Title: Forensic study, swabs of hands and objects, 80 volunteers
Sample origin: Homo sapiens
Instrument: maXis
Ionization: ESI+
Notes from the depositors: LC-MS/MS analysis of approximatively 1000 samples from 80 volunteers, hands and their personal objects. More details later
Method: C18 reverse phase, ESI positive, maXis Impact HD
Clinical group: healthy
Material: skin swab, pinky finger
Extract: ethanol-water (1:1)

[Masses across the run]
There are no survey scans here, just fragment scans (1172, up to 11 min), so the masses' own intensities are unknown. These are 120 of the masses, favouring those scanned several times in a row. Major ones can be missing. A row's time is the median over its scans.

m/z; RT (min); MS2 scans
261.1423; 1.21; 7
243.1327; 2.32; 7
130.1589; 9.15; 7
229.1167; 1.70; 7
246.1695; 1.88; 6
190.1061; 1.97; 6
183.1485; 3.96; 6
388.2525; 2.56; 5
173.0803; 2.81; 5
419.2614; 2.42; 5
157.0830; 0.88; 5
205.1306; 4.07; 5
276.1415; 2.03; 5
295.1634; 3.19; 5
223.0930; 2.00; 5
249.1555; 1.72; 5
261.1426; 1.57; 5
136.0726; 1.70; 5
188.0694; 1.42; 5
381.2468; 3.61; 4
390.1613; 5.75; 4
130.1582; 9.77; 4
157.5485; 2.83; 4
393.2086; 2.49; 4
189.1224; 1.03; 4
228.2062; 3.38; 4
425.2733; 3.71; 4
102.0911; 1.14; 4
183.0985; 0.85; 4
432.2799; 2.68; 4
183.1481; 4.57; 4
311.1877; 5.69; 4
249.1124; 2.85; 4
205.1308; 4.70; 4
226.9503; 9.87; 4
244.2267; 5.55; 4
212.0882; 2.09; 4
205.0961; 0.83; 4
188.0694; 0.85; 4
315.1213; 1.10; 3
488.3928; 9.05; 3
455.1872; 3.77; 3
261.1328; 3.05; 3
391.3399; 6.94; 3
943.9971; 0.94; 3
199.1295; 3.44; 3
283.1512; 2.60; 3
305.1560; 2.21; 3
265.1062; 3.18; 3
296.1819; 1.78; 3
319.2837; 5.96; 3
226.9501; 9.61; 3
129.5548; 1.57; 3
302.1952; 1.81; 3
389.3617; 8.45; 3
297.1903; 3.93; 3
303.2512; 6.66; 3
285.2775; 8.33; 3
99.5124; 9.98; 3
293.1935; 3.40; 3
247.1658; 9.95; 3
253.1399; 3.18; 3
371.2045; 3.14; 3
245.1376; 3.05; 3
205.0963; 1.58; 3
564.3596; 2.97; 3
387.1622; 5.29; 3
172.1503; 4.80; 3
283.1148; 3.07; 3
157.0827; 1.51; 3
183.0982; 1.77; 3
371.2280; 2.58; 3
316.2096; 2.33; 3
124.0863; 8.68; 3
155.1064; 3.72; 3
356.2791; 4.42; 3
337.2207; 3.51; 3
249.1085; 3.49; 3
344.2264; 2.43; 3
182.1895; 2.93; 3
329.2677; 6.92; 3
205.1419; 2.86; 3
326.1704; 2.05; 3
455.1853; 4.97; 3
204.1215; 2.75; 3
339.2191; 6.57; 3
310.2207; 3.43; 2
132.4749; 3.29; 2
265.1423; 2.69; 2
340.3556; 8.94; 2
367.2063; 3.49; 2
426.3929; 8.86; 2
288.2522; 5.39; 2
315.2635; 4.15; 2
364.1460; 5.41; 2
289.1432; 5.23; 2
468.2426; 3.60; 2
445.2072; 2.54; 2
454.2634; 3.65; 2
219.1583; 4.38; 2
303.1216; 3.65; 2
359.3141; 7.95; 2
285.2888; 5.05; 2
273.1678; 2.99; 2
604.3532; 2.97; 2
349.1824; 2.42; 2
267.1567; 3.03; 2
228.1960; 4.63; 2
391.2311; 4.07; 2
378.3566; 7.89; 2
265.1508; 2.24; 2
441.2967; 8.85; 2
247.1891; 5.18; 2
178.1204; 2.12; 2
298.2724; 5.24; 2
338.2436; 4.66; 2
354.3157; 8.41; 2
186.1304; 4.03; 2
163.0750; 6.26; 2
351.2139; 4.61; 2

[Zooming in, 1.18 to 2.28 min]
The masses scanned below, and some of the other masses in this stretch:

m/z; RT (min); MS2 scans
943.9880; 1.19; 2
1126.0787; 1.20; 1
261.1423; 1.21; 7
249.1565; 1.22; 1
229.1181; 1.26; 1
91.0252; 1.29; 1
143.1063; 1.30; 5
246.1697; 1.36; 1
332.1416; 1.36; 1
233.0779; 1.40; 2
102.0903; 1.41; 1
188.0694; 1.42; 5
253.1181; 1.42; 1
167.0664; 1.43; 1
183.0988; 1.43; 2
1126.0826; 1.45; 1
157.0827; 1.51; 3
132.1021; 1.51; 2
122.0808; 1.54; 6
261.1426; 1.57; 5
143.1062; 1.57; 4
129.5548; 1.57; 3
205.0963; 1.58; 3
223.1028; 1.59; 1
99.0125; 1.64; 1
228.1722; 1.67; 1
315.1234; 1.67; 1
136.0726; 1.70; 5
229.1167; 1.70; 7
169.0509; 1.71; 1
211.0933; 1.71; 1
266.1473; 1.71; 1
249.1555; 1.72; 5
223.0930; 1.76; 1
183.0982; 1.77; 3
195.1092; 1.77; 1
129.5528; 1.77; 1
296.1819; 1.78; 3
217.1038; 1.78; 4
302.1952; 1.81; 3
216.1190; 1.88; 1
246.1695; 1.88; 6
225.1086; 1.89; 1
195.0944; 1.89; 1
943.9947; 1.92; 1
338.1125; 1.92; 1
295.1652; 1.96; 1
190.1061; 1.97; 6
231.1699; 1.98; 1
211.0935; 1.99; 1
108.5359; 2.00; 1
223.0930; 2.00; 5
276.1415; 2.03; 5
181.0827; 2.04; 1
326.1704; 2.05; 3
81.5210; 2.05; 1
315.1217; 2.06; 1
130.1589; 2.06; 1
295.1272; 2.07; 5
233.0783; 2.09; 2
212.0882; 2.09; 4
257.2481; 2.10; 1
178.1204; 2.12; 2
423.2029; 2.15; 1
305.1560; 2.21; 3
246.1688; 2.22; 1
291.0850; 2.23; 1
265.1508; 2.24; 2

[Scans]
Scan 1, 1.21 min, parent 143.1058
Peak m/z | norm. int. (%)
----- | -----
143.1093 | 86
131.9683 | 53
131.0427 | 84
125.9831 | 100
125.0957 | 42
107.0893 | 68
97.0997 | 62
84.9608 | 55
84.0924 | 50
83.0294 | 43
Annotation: Neutral losses: H2O to 125.0957, CH2O2 to 97.0997. Formula: undetermined. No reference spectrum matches.

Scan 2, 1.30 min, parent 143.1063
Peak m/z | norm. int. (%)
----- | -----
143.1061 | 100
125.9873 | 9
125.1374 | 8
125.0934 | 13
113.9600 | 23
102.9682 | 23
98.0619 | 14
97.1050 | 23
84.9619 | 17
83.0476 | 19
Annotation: Tentative composition C8H15O2+.

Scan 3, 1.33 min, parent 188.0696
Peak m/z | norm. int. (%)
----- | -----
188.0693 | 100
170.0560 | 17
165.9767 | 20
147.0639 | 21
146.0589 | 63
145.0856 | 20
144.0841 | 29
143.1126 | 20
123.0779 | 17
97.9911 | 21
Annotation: Ion formula C11H10NO2+; adduct and structure open.

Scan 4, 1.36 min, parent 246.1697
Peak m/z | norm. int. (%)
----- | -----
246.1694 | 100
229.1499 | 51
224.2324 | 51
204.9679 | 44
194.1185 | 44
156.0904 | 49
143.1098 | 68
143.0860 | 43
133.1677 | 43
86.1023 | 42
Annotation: Formula: undetermined. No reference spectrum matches.

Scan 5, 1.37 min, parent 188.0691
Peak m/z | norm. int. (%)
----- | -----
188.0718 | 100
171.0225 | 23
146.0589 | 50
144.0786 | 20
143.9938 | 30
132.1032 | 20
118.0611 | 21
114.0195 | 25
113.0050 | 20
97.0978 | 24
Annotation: Neutral losses: C2H2O to 146.0589, CO2 to 144.0786. Formula: undetermined. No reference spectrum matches.

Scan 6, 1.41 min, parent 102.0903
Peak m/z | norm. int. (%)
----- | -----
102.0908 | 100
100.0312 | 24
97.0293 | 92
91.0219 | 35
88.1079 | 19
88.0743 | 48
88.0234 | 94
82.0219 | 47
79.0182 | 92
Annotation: Tentative composition C5H12NO+. A better scan would help confirm this. Much of the strong signal is not assigned to this ion.

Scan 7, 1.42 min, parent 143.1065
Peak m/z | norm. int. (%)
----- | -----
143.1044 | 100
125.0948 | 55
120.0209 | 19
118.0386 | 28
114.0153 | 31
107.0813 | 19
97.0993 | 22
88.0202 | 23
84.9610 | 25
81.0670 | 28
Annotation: Neutral losses: H2O to 125.0948. Formula: undetermined. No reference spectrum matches.

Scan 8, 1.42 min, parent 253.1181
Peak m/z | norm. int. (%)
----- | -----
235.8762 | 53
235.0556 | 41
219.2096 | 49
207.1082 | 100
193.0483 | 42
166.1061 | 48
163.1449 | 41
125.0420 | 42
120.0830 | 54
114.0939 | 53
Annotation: Formula: undetermined. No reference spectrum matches.

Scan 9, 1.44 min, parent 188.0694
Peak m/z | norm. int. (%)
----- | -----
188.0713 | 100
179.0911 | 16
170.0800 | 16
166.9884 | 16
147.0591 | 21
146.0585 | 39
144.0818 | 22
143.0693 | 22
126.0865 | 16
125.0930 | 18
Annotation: Tentative composition C11H10NO2+. Much of the strong signal is not assigned to this ion.

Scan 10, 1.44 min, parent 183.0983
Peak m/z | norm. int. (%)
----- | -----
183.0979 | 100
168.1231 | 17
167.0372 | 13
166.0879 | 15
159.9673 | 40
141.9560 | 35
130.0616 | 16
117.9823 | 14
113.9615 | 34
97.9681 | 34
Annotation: Tentative composition C6H11N6O+. The call may need more than this one scan. Much of the strong signal is not assigned to this ion.

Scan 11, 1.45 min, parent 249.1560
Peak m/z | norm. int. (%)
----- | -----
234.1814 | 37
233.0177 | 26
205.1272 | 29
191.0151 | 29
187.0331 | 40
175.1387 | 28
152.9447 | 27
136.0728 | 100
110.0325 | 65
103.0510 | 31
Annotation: Tentative composition C12H22N2NaO2+. This ion alone may not settle the call. Much of the strong signal is not assigned to this ion.

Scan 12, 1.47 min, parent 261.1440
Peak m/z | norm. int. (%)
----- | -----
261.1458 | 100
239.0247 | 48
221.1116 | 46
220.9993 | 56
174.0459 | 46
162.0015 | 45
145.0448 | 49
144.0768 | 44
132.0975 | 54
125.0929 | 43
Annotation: Tentative composition C11H21N2O5+. A better scan would help confirm this. Much of the strong signal is not assigned to this ion.

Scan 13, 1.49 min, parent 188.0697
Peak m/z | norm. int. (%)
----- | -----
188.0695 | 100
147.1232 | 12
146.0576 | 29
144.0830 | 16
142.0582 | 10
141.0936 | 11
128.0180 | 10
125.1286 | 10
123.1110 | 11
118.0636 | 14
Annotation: Tentative composition C11H10NO2+.

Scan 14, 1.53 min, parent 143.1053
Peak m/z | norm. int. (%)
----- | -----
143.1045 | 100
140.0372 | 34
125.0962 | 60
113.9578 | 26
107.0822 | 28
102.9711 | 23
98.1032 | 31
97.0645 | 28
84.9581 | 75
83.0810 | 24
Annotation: Neutral losses: C2H6O to 97.0645. Fragments with one fitting formula: 125.0962 C8H13O+. Formula: undetermined. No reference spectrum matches.

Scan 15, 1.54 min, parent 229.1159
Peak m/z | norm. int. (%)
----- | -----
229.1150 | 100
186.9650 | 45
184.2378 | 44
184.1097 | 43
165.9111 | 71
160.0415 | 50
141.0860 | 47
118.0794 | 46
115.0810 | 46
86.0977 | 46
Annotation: Formula: undetermined. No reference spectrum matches.

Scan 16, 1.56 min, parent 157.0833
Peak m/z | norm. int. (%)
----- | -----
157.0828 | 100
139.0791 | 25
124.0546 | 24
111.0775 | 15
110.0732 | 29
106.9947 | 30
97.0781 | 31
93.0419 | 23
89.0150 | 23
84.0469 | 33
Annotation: Tentative composition C6H14NaO3+. The call may need more than this one scan. Much of the strong signal is not assigned to this ion.

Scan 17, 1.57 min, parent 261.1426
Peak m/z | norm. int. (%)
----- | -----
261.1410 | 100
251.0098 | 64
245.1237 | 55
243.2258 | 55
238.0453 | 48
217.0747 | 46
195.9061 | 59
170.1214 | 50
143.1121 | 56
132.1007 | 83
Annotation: Neutral losses: C5H7NO3 to 132.1007. Formula: undetermined. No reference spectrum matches.

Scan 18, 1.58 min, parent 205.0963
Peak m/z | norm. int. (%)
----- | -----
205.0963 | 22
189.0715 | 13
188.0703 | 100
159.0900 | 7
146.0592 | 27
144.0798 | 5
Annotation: Neutral formula C11H12N2O2 ([M+H]+); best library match Tryptophan, SMILES NC(Cc1c[nH]c2ccccc12)C(=O)O. The spectrum does not separate it from O=C(O)CNCc1c[nH]c2ccccc12. (Organoheterocyclic compounds / Indoles and derivatives).
Fragment ions:
- 205.0963 = C11H13N2O2+ (precursor)
- 188.0703 = C11H10NO2+ loss of NH3
- 146.0592 = C9H8NO+ loss of C2H5NO
- 144.0798 = C10H10N+ loss of CH3NO2

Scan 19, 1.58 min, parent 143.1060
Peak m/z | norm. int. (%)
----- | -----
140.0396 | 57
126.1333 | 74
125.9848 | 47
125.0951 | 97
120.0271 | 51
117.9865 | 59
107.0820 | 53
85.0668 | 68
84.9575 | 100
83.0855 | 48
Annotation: Ion formula C8H15O2+; adduct and structure open. Much of the strong signal is not assigned to this ion.

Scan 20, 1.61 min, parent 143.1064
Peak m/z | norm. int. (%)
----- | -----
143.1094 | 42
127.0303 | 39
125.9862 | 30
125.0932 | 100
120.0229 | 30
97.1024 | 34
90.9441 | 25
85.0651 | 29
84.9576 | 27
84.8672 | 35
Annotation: C8H15O2+; most likely C8H14O2 as [M+H]+. No structure assigned.

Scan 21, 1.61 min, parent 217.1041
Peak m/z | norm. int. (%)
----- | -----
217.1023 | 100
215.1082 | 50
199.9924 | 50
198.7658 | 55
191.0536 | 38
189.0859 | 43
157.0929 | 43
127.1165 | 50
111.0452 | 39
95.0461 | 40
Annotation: Formula: undetermined. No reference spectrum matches.

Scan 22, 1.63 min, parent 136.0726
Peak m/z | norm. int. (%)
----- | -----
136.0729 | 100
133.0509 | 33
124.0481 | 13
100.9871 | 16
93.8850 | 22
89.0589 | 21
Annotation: Tentative composition C6H11NNaO+. A better scan would help confirm this.

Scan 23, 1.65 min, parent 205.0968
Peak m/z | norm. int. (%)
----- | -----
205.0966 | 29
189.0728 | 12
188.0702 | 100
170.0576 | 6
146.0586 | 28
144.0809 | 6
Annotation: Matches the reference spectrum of Tryptophan. Formula C11H12N2O2, ion [M+H]+, structure c1cccc2[nH]cc(CC(N)C(=O)O)c12. The spectrum does not separate it from O=C(O)CNCc1c[nH]c2ccccc12. (Organoheterocyclic compounds / Indoles and derivatives).
Fragment ions:
- 205.0966 = C11H13N2O2+ (precursor)
- 188.0702 = C11H10NO2+ loss of NH3
- 146.0586 = C9H8NO+ loss of C2H5NO
- 144.0809 = C10H10N+ loss of CH3NO2

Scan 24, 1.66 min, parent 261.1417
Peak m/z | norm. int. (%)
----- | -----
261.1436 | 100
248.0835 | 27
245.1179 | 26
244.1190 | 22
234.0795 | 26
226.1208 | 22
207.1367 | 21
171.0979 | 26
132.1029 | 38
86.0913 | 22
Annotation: Tentative composition C11H21N2O5+. A better scan would help confirm this.

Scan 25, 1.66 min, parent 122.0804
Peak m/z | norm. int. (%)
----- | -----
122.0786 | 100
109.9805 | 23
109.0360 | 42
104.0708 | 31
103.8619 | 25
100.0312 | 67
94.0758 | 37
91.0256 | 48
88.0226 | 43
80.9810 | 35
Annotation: Neutral losses: H2O to 104.0708. Fragments with one fitting formula: 104.0708 C4H10NO2+. Formula: undetermined. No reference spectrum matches.

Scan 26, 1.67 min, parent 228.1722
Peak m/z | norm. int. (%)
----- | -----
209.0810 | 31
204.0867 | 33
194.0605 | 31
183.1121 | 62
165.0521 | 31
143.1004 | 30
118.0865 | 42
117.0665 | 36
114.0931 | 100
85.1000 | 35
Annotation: Fragments with one fitting formula: 118.0865 C5H12NO2+, 85.1000 C6H13+. Formula: undetermined. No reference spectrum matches.

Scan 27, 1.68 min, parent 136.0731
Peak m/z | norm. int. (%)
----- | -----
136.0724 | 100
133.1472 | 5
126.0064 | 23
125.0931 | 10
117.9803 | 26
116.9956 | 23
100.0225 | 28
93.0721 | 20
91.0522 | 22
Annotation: Tentative composition C6H11NNaO+. A better scan would help confirm this.

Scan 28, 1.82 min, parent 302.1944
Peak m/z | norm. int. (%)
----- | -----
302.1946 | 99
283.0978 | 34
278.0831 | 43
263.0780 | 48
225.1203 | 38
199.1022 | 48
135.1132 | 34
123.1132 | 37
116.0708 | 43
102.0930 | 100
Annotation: Fragments with one fitting formula: 116.0708 C5H10NO2+. Formula: undetermined. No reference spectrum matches.

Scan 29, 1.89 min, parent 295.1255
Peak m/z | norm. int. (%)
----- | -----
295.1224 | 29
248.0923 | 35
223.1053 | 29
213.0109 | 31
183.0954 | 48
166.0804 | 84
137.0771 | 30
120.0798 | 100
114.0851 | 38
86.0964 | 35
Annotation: Fragments with one fitting formula: 120.0798 C8H10N+, 86.0964 C5H12N+. Formula: undetermined. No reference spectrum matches.

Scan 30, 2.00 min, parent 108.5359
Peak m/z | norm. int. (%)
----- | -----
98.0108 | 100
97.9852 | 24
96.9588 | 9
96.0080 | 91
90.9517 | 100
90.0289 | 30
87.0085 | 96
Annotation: Formula: undetermined. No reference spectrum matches.

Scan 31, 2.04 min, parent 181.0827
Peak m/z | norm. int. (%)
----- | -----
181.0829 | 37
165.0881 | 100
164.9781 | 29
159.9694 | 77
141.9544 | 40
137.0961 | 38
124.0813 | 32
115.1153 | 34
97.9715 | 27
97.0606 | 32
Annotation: Tentative composition C8H14NaO3+. Much of the strong signal is not assigned to this ion.

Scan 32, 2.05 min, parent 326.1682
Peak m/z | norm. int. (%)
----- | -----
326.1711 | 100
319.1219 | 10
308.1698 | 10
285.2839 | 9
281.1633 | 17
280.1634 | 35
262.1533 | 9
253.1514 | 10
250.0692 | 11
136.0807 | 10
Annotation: Neutral losses: CH2O2 to 280.1634, CH2O2 + H2O to 262.1533. Formula: undetermined. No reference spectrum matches.

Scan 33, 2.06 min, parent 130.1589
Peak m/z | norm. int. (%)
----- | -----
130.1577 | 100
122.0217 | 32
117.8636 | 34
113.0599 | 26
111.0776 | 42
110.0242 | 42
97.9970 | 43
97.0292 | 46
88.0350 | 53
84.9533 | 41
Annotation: Tentative composition C8H20N+. Much of the strong signal is not assigned to this ion.

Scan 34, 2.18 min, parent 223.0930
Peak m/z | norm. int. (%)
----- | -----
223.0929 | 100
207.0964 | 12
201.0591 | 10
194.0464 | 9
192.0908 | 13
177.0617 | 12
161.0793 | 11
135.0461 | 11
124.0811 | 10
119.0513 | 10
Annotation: Tentative composition C10H16NaO4+. This ion alone may not settle the call.

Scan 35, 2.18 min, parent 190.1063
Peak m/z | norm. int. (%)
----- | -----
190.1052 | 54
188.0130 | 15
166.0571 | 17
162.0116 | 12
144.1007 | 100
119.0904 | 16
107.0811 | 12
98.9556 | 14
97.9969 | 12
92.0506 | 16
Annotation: Ion formula C8H16NO4+; adduct and structure open. Much of the strong signal is not assigned to this ion.

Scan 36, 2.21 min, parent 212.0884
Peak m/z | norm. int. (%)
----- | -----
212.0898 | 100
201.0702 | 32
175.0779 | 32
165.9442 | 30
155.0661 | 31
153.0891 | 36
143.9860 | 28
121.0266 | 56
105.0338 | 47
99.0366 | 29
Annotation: Ion formula C8H15NNaO4+; adduct and structure open. This ion alone may not settle the call.

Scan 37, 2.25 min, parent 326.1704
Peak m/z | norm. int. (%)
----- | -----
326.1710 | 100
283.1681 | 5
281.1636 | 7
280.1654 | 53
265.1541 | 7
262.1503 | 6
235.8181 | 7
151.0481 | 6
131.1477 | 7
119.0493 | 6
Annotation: Neutral losses: CH2O2 to 280.1654. Candidate ion formulas, none certain: C15H24N3O5+, score 0.23. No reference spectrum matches.

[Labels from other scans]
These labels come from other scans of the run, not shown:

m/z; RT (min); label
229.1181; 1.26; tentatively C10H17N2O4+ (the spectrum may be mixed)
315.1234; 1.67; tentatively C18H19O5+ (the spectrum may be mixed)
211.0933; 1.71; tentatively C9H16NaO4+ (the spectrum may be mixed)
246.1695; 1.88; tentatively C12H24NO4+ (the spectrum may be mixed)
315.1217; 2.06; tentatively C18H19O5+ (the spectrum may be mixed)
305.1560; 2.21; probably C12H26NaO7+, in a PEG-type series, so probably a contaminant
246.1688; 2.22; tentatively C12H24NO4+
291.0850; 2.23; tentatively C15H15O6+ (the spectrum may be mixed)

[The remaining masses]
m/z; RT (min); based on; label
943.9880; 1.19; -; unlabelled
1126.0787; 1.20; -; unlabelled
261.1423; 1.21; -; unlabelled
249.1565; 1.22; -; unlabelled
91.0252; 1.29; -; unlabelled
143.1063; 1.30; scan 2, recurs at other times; tentatively C8H15O2+ (perhaps background, or a peak's tail)
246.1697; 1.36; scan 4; unlabelled
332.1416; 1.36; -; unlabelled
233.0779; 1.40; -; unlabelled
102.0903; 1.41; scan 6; tentatively C5H12NO+ (the spectrum may be mixed)
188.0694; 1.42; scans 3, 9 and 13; probably C11H10NO2+
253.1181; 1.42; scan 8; unlabelled
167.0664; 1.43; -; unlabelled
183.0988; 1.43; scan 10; tentatively C6H11N6O+ (the spectrum may be mixed)
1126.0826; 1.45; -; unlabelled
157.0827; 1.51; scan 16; tentatively C6H14NaO3+ (the spectrum may be mixed)
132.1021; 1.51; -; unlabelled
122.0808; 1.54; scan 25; unlabelled
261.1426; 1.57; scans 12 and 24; tentatively C11H21N2O5+ (the spectrum may be mixed)
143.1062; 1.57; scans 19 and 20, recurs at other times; probably C8H14O2 [M+H]+ (perhaps background, or a peak's tail)
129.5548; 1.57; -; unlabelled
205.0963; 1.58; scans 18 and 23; putatively Tryptophan or an isomer, C11H12N2O2 [M+H]+
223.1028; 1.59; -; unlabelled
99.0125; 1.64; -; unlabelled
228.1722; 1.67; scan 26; unlabelled
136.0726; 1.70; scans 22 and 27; tentatively C6H11NNaO+
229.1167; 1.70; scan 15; unlabelled
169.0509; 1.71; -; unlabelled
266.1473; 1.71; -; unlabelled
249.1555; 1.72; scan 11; tentatively C12H22N2NaO2+ (the spectrum may be mixed)
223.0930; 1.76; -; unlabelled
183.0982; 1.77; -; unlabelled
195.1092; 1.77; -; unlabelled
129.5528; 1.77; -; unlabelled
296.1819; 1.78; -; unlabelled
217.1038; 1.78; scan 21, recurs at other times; unlabelled (perhaps background, or a peak's tail)
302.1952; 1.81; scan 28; unlabelled
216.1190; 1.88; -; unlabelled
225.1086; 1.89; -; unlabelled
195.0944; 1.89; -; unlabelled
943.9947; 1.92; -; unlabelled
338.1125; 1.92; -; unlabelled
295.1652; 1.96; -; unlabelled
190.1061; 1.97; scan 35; probably C8H16NO4+ (the spectrum may be mixed)
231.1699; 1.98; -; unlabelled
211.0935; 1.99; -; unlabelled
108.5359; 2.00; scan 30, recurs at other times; unlabelled (perhaps background, or a peak's tail)
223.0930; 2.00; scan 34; tentatively C10H16NaO4+
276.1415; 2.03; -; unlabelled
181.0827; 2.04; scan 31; tentatively C8H14NaO3+ (the spectrum may be mixed)
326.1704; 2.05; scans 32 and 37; unlabelled
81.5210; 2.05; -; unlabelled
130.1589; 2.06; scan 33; tentatively C8H20N+ (the spectrum may be mixed)
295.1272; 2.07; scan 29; unlabelled
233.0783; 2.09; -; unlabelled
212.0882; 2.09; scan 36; probably C8H15NNaO4+
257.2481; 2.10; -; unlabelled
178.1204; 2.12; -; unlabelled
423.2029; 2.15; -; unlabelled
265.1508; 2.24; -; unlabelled